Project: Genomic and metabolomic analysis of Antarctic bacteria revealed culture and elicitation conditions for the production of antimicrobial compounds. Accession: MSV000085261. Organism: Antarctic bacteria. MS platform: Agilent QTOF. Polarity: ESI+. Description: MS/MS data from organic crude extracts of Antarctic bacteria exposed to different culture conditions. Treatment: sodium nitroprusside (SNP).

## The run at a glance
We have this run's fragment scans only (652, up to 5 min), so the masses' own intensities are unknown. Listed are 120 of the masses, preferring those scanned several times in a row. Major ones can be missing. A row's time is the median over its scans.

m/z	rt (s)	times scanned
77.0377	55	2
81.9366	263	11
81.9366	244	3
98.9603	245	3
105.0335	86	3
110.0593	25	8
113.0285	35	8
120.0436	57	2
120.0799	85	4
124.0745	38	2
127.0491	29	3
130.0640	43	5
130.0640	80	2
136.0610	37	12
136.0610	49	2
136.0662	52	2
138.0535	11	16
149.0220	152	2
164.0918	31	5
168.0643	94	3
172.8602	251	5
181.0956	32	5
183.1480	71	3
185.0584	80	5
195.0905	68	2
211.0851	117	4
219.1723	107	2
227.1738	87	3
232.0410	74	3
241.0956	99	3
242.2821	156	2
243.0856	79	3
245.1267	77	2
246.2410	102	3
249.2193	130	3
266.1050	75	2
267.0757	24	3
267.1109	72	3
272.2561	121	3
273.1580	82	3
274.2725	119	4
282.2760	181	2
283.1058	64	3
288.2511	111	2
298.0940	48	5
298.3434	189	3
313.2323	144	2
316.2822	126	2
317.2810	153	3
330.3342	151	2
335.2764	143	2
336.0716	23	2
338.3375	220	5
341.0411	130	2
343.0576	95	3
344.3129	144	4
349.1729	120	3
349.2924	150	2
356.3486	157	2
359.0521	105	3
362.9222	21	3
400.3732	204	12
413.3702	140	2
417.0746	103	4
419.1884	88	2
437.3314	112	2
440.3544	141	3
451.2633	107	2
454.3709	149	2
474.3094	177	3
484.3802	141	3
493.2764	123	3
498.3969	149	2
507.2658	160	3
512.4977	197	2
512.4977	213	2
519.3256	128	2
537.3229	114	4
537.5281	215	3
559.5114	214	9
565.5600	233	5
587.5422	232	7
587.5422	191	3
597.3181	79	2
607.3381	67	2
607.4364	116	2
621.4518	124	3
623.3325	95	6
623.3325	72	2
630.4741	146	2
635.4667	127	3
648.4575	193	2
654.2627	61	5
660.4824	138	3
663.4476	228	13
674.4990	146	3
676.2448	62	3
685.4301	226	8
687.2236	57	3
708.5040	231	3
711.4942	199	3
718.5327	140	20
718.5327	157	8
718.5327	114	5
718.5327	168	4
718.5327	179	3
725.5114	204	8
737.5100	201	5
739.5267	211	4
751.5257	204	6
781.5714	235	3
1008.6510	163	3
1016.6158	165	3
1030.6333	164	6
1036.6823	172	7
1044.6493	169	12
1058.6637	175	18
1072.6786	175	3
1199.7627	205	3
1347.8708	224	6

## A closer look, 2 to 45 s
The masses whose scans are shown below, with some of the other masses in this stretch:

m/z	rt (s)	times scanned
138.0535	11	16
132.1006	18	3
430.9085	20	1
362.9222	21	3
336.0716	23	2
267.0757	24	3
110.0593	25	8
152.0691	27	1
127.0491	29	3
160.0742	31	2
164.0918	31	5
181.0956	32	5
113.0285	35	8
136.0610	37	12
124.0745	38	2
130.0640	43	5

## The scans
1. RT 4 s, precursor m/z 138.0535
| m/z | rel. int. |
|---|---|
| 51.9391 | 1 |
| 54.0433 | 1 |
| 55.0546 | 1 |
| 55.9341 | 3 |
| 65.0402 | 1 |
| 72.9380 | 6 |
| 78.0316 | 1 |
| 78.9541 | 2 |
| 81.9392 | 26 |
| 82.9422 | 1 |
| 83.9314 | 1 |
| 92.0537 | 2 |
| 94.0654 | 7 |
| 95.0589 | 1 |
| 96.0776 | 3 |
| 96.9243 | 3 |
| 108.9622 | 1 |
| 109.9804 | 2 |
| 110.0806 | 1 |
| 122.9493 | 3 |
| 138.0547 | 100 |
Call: Composition C7H8NO2+; not identified further. This scan alone may not settle the call.

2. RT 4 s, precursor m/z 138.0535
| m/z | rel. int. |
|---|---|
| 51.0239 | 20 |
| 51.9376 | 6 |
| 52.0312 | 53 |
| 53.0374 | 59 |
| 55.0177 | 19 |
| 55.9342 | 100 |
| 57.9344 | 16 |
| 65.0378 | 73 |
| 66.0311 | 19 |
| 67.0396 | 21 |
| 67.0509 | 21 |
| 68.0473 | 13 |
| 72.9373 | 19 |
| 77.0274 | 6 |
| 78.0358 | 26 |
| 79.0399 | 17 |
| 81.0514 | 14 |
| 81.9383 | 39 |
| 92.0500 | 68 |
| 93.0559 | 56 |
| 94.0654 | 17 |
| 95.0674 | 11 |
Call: Composition C7H8NO2+; not identified further. Estimated probability 0.98. Class: Pyridines and derivatives. This scan alone may not settle the call.
Peak assignments: m/z 51.0239 C4H3+ (C3H5NO2 lost); m/z 53.0374 C4H5+ (C3H3NO2 lost); m/z 55.0177 C3H3O+ (C4H5NO lost); m/z 65.0378 C5H5+ (C2H3NO2 lost); m/z 92.0500 C6H6N+ (CH2O2 lost); m/z 94.0654 C6H8N+ (CO2 lost)

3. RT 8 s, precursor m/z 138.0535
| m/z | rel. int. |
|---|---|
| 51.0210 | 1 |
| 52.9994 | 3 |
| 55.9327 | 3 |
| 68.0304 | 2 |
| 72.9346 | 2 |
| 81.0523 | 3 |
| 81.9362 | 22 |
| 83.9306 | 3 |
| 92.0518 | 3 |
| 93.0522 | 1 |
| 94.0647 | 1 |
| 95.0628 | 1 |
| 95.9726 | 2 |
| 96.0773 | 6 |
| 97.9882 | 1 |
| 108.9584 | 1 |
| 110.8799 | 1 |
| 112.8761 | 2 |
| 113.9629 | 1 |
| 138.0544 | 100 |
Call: Best ion formula, uncertain: C7H8NO2+.

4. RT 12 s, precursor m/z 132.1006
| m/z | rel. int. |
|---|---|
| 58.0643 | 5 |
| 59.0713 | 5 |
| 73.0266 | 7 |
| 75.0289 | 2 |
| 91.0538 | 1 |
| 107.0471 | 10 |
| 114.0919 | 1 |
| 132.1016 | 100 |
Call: Likely formula C6H13NO2 ([M+H]+, ion C6H14NO2+). Estimated probability 0.83.
Peak assignments: m/z 58.0643 C3H8N+ (C3H6O2 lost); m/z 73.0266 C3H5O2+ (C3H9N lost); m/z 114.0919 C6H12NO+ (H2O lost); m/z 132.1016 precursor

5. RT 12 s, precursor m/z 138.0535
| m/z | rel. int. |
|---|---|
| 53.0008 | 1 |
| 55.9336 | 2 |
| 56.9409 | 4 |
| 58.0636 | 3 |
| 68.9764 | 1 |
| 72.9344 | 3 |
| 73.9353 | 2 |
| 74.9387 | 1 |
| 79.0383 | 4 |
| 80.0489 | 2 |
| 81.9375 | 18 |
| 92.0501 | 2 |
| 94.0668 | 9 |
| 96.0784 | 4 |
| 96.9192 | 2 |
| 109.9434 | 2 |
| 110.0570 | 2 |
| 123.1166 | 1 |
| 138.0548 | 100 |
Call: Composition C7H8NO2+; not identified further. This scan alone may not settle the call.

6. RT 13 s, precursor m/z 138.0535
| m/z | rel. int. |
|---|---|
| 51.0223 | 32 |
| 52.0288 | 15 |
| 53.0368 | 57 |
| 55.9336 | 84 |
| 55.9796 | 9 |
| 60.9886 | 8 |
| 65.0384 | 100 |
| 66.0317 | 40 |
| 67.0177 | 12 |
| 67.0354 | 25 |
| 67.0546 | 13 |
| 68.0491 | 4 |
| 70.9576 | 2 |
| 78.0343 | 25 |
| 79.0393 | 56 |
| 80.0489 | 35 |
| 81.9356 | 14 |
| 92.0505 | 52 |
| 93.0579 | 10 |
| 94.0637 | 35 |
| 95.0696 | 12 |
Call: [M]+ of C7H8NO2; best candidate, uncertain: Trigonelline, C[n+]1cccc(C(=O)[O-])c1. Estimated probability 0.53. Class: Pyridines and derivatives. This scan alone may not settle the call.
Candidates, with the chance of each: Trigonelline, C[n+]1cccc(C(=O)[O-])c1 as [M]+: 53%; Homarine, C[n+]1ccccc1C(=O)[O-] as [M+H]+: 7%; not listed: 40%
Peak assignments: m/z 51.0223 C4H3+ (C3H5NO2 lost); m/z 53.0368 C4H5+ (C3H3NO2 lost); m/z 65.0384 C5H5+ (C2H3NO2 lost); m/z 67.0177 C4H3O+ (C3H5NO lost); m/z 67.0546 C5H7+ (C2HNO2 lost); m/z 78.0343 C5H4N+ (C2H4O2 lost); m/z 80.0489 C5H6N+ (C2H2O2 lost); m/z 92.0505 C6H6N+ (CH2O2 lost); m/z 94.0637 C6H8N+ (CO2 lost)

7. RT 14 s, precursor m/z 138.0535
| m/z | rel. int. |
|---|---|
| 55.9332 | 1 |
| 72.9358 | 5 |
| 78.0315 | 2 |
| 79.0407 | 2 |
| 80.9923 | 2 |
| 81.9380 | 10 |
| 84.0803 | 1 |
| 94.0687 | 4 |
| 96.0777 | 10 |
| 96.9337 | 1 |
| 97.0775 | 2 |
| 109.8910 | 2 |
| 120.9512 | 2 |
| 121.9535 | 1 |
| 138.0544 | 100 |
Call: Best ion formula, uncertain: C7H8NO2+.

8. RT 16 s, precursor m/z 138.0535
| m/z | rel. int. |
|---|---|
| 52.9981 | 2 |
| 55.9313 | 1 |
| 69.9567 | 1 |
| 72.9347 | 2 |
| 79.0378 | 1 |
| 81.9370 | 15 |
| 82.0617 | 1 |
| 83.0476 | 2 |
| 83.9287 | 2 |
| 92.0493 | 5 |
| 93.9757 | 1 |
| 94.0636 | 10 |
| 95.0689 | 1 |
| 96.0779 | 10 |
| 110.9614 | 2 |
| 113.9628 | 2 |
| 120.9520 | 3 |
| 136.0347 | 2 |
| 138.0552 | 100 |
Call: Composition C7H8NO2+; not identified further. This scan alone may not settle the call.

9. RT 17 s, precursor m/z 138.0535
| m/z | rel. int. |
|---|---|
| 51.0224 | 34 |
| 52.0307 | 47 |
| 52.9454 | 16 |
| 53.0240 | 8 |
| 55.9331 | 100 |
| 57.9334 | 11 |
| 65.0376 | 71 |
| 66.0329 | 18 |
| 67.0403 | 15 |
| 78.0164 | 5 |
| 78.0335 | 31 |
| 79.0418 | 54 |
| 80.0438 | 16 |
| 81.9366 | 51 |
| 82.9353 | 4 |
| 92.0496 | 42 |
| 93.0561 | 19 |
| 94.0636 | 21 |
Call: Composition C7H8NO2+; not identified further. Estimated probability 1.00. Class: Pyridines and derivatives.
Peak assignments: m/z 51.0224 C4H3+ (C3H5NO2 lost); m/z 65.0376 C5H5+ (C2H3NO2 lost); m/z 66.0329 C4H4N+ (C3H4O2 lost); m/z 78.0335 C5H4N+ (C2H4O2 lost); m/z 92.0496 C6H6N+ (CH2O2 lost); m/z 94.0636 C6H8N+ (CO2 lost)

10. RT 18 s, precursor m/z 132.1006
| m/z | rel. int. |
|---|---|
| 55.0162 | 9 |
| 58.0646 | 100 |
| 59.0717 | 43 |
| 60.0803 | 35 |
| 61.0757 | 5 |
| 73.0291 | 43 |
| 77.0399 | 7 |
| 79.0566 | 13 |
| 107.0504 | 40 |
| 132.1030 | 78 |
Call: Low-mass fragments fit 73.0291 C3H5O2+, 60.0803 C3H10N+, 58.0646 C3H8N+. Tentative formulas, best first: C6H14NO2+ 0.34.

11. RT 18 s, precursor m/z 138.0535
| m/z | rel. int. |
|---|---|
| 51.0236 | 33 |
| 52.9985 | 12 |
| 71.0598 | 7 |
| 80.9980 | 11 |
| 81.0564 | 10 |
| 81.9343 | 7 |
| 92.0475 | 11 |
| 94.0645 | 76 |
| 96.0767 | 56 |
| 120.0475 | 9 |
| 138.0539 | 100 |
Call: Best ion formula, uncertain: C7H8NO2+. This scan alone may not settle the call. Estimated probability 0.89.
Peak assignments: m/z 51.0236 C4H3+ (C3H5NO2 lost); m/z 80.9980 C4HO2+ (C3H7N lost); m/z 92.0475 C6H6N+ (CH2O2 lost); m/z 94.0645 C6H8N+ (CO2 lost); m/z 138.0539 precursor

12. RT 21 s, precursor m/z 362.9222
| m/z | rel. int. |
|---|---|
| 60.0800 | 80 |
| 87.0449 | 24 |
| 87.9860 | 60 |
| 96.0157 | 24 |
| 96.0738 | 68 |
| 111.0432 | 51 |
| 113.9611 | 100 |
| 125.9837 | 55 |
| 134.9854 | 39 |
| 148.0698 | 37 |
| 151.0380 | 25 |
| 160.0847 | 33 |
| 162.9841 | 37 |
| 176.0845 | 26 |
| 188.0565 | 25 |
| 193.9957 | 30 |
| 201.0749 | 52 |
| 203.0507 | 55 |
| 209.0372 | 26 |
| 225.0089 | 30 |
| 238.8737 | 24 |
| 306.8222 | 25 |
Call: Low-mass fragments fit 87.0449 C4H7O2+, 60.0800 C3H10N+.

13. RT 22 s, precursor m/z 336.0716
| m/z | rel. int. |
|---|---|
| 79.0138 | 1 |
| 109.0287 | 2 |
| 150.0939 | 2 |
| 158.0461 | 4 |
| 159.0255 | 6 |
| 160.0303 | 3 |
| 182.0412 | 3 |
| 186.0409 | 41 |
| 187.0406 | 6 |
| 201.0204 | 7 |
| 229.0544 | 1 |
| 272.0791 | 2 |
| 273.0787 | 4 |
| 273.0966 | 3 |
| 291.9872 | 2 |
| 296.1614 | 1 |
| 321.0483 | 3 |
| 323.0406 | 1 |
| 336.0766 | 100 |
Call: No confident match or formula.

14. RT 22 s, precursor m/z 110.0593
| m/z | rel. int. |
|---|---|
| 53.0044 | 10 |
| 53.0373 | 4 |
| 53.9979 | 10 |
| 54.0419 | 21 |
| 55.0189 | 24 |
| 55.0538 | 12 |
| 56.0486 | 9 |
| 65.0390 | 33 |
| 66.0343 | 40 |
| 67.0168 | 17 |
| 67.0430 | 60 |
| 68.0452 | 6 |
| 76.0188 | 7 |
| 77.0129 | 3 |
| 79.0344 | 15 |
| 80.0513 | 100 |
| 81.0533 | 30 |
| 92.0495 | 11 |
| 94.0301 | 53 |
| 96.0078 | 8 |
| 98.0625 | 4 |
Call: Composition C6H8NO+; not identified further. This scan alone may not settle the call.

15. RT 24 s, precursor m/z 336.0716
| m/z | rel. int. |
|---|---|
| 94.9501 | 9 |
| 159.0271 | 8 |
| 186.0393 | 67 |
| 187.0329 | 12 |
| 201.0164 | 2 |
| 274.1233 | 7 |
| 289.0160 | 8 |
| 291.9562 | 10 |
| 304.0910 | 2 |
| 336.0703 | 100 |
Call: Tentative formulas, best first: C15H14NO8+ 0.46.

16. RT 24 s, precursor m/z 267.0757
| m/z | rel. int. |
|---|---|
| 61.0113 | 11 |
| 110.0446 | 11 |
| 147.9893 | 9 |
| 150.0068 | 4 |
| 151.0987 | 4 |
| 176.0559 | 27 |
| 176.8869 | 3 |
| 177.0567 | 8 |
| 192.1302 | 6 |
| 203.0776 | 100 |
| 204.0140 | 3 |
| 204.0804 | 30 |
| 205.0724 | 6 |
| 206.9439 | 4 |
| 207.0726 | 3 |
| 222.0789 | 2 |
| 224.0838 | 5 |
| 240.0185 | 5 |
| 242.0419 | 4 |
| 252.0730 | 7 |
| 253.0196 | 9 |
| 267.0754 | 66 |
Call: Best ion formula, uncertain: C10H16N2NaO3S+. This scan alone may not settle the call. Estimated probability 0.69.
Candidates for C10H16N2O3S [M+Na]+, with the chance of each: Cyclo(L-Pro-OMet), C[S+]([O-])CCC1NC(=O)C2CCCN2C1=O: 26%; not listed: 74%
Peak assignments: m/z 61.0113 C2H5S+; m/z 203.0776 C9H12N2NaO2+ (CH4OS lost); m/z 267.0754 precursor

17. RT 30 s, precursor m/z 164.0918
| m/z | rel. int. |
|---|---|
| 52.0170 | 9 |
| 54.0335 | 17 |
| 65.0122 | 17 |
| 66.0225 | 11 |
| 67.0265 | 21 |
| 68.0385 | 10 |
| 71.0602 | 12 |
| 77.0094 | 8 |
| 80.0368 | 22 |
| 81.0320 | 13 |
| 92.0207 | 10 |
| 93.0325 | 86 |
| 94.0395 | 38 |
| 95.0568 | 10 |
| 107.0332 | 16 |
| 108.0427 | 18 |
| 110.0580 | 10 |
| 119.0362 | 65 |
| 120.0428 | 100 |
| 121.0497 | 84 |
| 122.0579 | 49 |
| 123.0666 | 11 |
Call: [M+H]+ of C7H9N5. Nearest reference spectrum 6-dimethylaminopurine, CN(C)c1ncnc2[nH]cnc12; the fit is partial, so an isomer is as likely. Compound class: Organoheterocyclic compounds / Imidazopyrimidines.
Peak assignments: m/z 52.0170 C3H2N+ (C4H8N4 lost); m/z 65.0122 C3HN2+ (C4H9N3 lost); m/z 71.0602 C3H7N2+ (C4H3N3 lost); m/z 94.0395 C4H4N3+ (C3H6N2 lost); m/z 119.0362 C5H3N4+ (C2H7N lost); m/z 121.0497 C5H5N4+ (C2H5N lost); m/z 123.0666 C5H7N4+ (C2H3N lost)

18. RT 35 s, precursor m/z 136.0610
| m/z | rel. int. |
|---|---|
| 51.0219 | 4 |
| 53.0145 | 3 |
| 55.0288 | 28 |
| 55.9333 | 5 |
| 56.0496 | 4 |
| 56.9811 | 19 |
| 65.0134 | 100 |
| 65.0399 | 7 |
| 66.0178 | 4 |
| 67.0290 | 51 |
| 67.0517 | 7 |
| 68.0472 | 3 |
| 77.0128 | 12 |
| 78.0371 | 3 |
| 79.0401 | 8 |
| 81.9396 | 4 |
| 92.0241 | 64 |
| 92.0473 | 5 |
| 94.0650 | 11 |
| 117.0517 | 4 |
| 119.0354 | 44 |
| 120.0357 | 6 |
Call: Tentative: Adenine (C5H5N5, [M+H]+), Nc1nc[nH]c2ncnc1-2, or a close isomer. Compound class: Organoheterocyclic compounds > Imidazopyrimidines.
Peak assignments: m/z 53.0145 C2HN2+ (C3H5N3 lost); m/z 55.0288 C2H3N2+ (C3H3N3 lost); m/z 65.0134 C3HN2+ (C2H5N3 lost); m/z 67.0290 C3H3N2+ (C2H3N3 lost); m/z 77.0128 C4HN2+ (CH5N3 lost); m/z 92.0241 C4H2N3+ (CH4N2 lost); m/z 119.0354 C5H3N4+ (NH3 lost)

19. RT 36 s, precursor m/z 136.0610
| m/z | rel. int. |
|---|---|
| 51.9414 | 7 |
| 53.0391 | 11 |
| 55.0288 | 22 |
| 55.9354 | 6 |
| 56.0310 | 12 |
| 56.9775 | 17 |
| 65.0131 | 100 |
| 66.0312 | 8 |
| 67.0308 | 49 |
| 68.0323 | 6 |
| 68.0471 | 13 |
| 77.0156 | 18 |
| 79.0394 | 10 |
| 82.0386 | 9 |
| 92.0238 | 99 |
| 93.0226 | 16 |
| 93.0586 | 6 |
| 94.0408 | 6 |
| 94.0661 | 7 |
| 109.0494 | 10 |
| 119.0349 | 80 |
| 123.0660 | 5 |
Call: Composition C5H6N5+; not identified further. Estimated probability 1.00. Class: Imidazopyrimidines.
Peak assignments: m/z 55.0288 C2H3N2+ (C3H3N3 lost); m/z 65.0131 C3HN2+ (C2H5N3 lost); m/z 82.0386 C3H4N3+ (C2H2N2 lost); m/z 92.0238 C4H2N3+ (CH4N2 lost); m/z 94.0408 C4H4N3+ (CH2N2 lost); m/z 109.0494 C4H5N4+ (HCN lost); m/z 119.0349 C5H3N4+ (NH3 lost)

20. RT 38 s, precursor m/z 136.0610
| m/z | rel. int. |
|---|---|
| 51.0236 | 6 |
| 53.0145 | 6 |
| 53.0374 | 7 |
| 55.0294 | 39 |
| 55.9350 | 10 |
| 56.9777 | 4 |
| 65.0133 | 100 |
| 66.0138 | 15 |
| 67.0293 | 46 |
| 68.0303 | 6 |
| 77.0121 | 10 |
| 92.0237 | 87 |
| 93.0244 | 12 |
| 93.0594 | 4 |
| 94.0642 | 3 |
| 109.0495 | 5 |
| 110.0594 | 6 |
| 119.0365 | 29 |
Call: C5H5N5, seen as [M+H]+. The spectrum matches Adenine, Nc1nc[nH]c2ncnc1-2 (MSI level 2). Belongs to Organoheterocyclic compounds > Imidazopyrimidines.
Peak assignments: m/z 53.0145 C2HN2+ (C3H5N3 lost); m/z 55.0294 C2H3N2+ (C3H3N3 lost); m/z 65.0133 C3HN2+ (C2H5N3 lost); m/z 67.0293 C3H3N2+ (C2H3N3 lost); m/z 77.0121 C4HN2+ (CH5N3 lost); m/z 92.0237 C4H2N3+ (CH4N2 lost); m/z 119.0365 C5H3N4+ (NH3 lost)

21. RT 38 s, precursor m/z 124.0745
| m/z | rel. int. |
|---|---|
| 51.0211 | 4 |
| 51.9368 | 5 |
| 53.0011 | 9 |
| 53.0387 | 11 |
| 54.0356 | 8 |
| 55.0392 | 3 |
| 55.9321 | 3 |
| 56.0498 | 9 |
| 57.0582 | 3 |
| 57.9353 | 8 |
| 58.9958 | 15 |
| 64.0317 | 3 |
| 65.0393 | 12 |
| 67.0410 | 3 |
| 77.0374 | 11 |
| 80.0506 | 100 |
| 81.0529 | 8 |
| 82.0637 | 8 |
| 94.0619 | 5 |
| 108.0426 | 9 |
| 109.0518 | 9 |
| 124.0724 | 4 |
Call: Likely formula C7H9NO ([M+H]+, ion C7H10NO+). Estimated probability 0.87.
Candidates for C7H9NO [M+H]+, with the chance of each: 5-Amino-2-methylphenol, Cc1ccc(N)cc1O: 21%; 4-amino-2-methylphenol, Cc1cc(N)ccc1O: 12%; not listed: 67%
Peak assignments: m/z 53.0011 C3HO+ (C4H9N lost); m/z 53.0387 C4H5+ (C3H5NO lost); m/z 56.0498 C3H6N+ (C4H4O lost); m/z 65.0393 C5H5+ (C2H5NO lost); m/z 77.0374 C6H5+ (CH5NO lost); m/z 80.0506 C5H6N+ (C2H4O lost); m/z 82.0637 C5H8N+ (C2H2O lost); m/z 108.0426 C6H6NO+ (CH4 lost)

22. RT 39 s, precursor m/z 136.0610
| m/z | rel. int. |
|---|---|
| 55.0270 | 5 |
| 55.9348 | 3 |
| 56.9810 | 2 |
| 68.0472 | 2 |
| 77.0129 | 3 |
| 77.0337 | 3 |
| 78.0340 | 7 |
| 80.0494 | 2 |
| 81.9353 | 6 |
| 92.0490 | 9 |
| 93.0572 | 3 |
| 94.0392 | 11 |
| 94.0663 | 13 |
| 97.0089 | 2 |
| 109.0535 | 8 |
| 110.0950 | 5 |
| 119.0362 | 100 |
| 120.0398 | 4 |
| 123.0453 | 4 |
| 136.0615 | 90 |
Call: Composition C5H6N5+; not identified further. Estimated probability 1.00.
Peak assignments: m/z 94.0392 C4H4N3+ (CH2N2 lost); m/z 119.0362 C5H3N4+ (NH3 lost); m/z 136.0615 precursor

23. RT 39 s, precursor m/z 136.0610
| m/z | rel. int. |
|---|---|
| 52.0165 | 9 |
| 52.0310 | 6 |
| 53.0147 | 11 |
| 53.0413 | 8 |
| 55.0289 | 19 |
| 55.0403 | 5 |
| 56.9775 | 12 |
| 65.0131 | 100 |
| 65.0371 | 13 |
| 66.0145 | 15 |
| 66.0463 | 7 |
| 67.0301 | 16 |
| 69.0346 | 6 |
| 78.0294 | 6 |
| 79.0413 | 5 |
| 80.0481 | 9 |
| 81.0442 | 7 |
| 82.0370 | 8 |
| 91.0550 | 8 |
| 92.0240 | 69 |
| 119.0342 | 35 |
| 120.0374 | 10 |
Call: [M+H]+ of C5H5N5. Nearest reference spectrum Adenine, Nc1nc[nH]c2ncnc1-2; the fit is partial, so an isomer is as likely. (Organoheterocyclic compounds / Imidazopyrimidines).
Peak assignments: m/z 53.0147 C2HN2+ (C3H5N3 lost); m/z 55.0289 C2H3N2+ (C3H3N3 lost); m/z 65.0131 C3HN2+ (C2H5N3 lost); m/z 67.0301 C3H3N2+ (C2H3N3 lost); m/z 92.0240 C4H2N3+ (CH4N2 lost); m/z 119.0342 C5H3N4+ (NH3 lost)

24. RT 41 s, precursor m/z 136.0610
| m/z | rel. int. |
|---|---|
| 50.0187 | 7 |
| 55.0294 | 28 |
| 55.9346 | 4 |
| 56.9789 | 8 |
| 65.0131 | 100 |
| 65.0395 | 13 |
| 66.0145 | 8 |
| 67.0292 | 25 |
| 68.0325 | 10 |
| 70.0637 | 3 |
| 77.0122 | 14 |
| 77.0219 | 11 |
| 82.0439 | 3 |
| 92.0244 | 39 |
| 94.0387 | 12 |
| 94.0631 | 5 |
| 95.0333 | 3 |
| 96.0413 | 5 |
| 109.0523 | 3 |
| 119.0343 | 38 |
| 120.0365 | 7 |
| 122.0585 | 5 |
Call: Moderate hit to Adenine, [nH]1cnc(N)c2ncnc1-2; C5H5N5 as [M+H]+. The formula is firmer than the structure. Compound class: Imidazopyrimidines.
Peak assignments: m/z 55.0294 C2H3N2+ (C3H3N3 lost); m/z 65.0131 C3HN2+ (C2H5N3 lost); m/z 67.0292 C3H3N2+ (C2H3N3 lost); m/z 77.0122 C4HN2+ (CH5N3 lost); m/z 92.0244 C4H2N3+ (CH4N2 lost); m/z 94.0387 C4H4N3+ (CH2N2 lost); m/z 119.0343 C5H3N4+ (NH3 lost)

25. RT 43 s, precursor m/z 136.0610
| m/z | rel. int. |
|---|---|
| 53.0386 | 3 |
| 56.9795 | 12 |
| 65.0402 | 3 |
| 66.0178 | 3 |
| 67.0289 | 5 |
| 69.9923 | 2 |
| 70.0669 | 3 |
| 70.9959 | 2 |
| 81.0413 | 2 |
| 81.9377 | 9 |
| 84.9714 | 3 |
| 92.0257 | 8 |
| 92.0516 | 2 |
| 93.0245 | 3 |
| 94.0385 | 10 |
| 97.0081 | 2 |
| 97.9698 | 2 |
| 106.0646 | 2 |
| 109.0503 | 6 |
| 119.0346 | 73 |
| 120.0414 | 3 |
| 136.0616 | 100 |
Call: Composition C5H6N5+; not identified further. Estimated probability 1.00. Class: Imidazopyrimidines.
Peak assignments: m/z 67.0289 C3H3N2+ (C2H3N3 lost); m/z 94.0385 C4H4N3+ (CH2N2 lost); m/z 109.0503 C4H5N4+ (HCN lost); m/z 119.0346 C5H3N4+ (NH3 lost); m/z 136.0616 precursor

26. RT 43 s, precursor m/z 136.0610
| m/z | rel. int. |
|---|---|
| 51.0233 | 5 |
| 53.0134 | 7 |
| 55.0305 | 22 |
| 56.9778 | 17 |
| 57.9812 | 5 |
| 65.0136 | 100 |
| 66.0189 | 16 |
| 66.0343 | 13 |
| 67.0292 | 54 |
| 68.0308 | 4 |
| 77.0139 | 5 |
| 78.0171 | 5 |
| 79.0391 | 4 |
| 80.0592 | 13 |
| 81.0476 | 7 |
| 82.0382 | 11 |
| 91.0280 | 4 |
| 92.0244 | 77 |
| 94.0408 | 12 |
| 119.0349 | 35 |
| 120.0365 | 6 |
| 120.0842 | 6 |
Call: [M+H]+ of C5H5N5. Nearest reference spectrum Adenine, Nc1nc[nH]c2ncnc1-2; the fit is partial, so an isomer is as likely. Compound class: Imidazopyrimidines.
Peak assignments: m/z 53.0134 C2HN2+ (C3H5N3 lost); m/z 55.0305 C2H3N2+ (C3H3N3 lost); m/z 65.0136 C3HN2+ (C2H5N3 lost); m/z 67.0292 C3H3N2+ (C2H3N3 lost); m/z 77.0139 C4HN2+ (CH5N3 lost); m/z 92.0244 C4H2N3+ (CH4N2 lost); m/z 94.0408 C4H4N3+ (CH2N2 lost); m/z 119.0349 C5H3N4+ (NH3 lost)

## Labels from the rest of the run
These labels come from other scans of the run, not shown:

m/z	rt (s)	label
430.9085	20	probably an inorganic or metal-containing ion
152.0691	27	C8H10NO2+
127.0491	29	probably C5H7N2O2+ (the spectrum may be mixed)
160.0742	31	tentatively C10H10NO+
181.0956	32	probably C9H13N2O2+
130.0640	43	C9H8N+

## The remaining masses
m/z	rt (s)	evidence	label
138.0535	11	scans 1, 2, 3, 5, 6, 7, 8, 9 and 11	tentatively Trigonelline, C7H8NO2 [M]+
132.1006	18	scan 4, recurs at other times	probably C6H13NO2 [M+H]+ (perhaps background, or a peak's tail)
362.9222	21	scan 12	no label
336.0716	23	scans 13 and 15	no label
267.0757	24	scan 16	tentatively C10H16N2NaO3S+
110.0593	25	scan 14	probably C6H8NO+
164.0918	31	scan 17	tentatively 6-dimethylaminopurine or an isomer, C7H9N5 [M+H]+
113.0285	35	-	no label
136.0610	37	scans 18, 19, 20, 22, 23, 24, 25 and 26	putatively Adenine, C5H5N5 [M+H]+
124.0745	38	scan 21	probably C7H9NO [M+H]+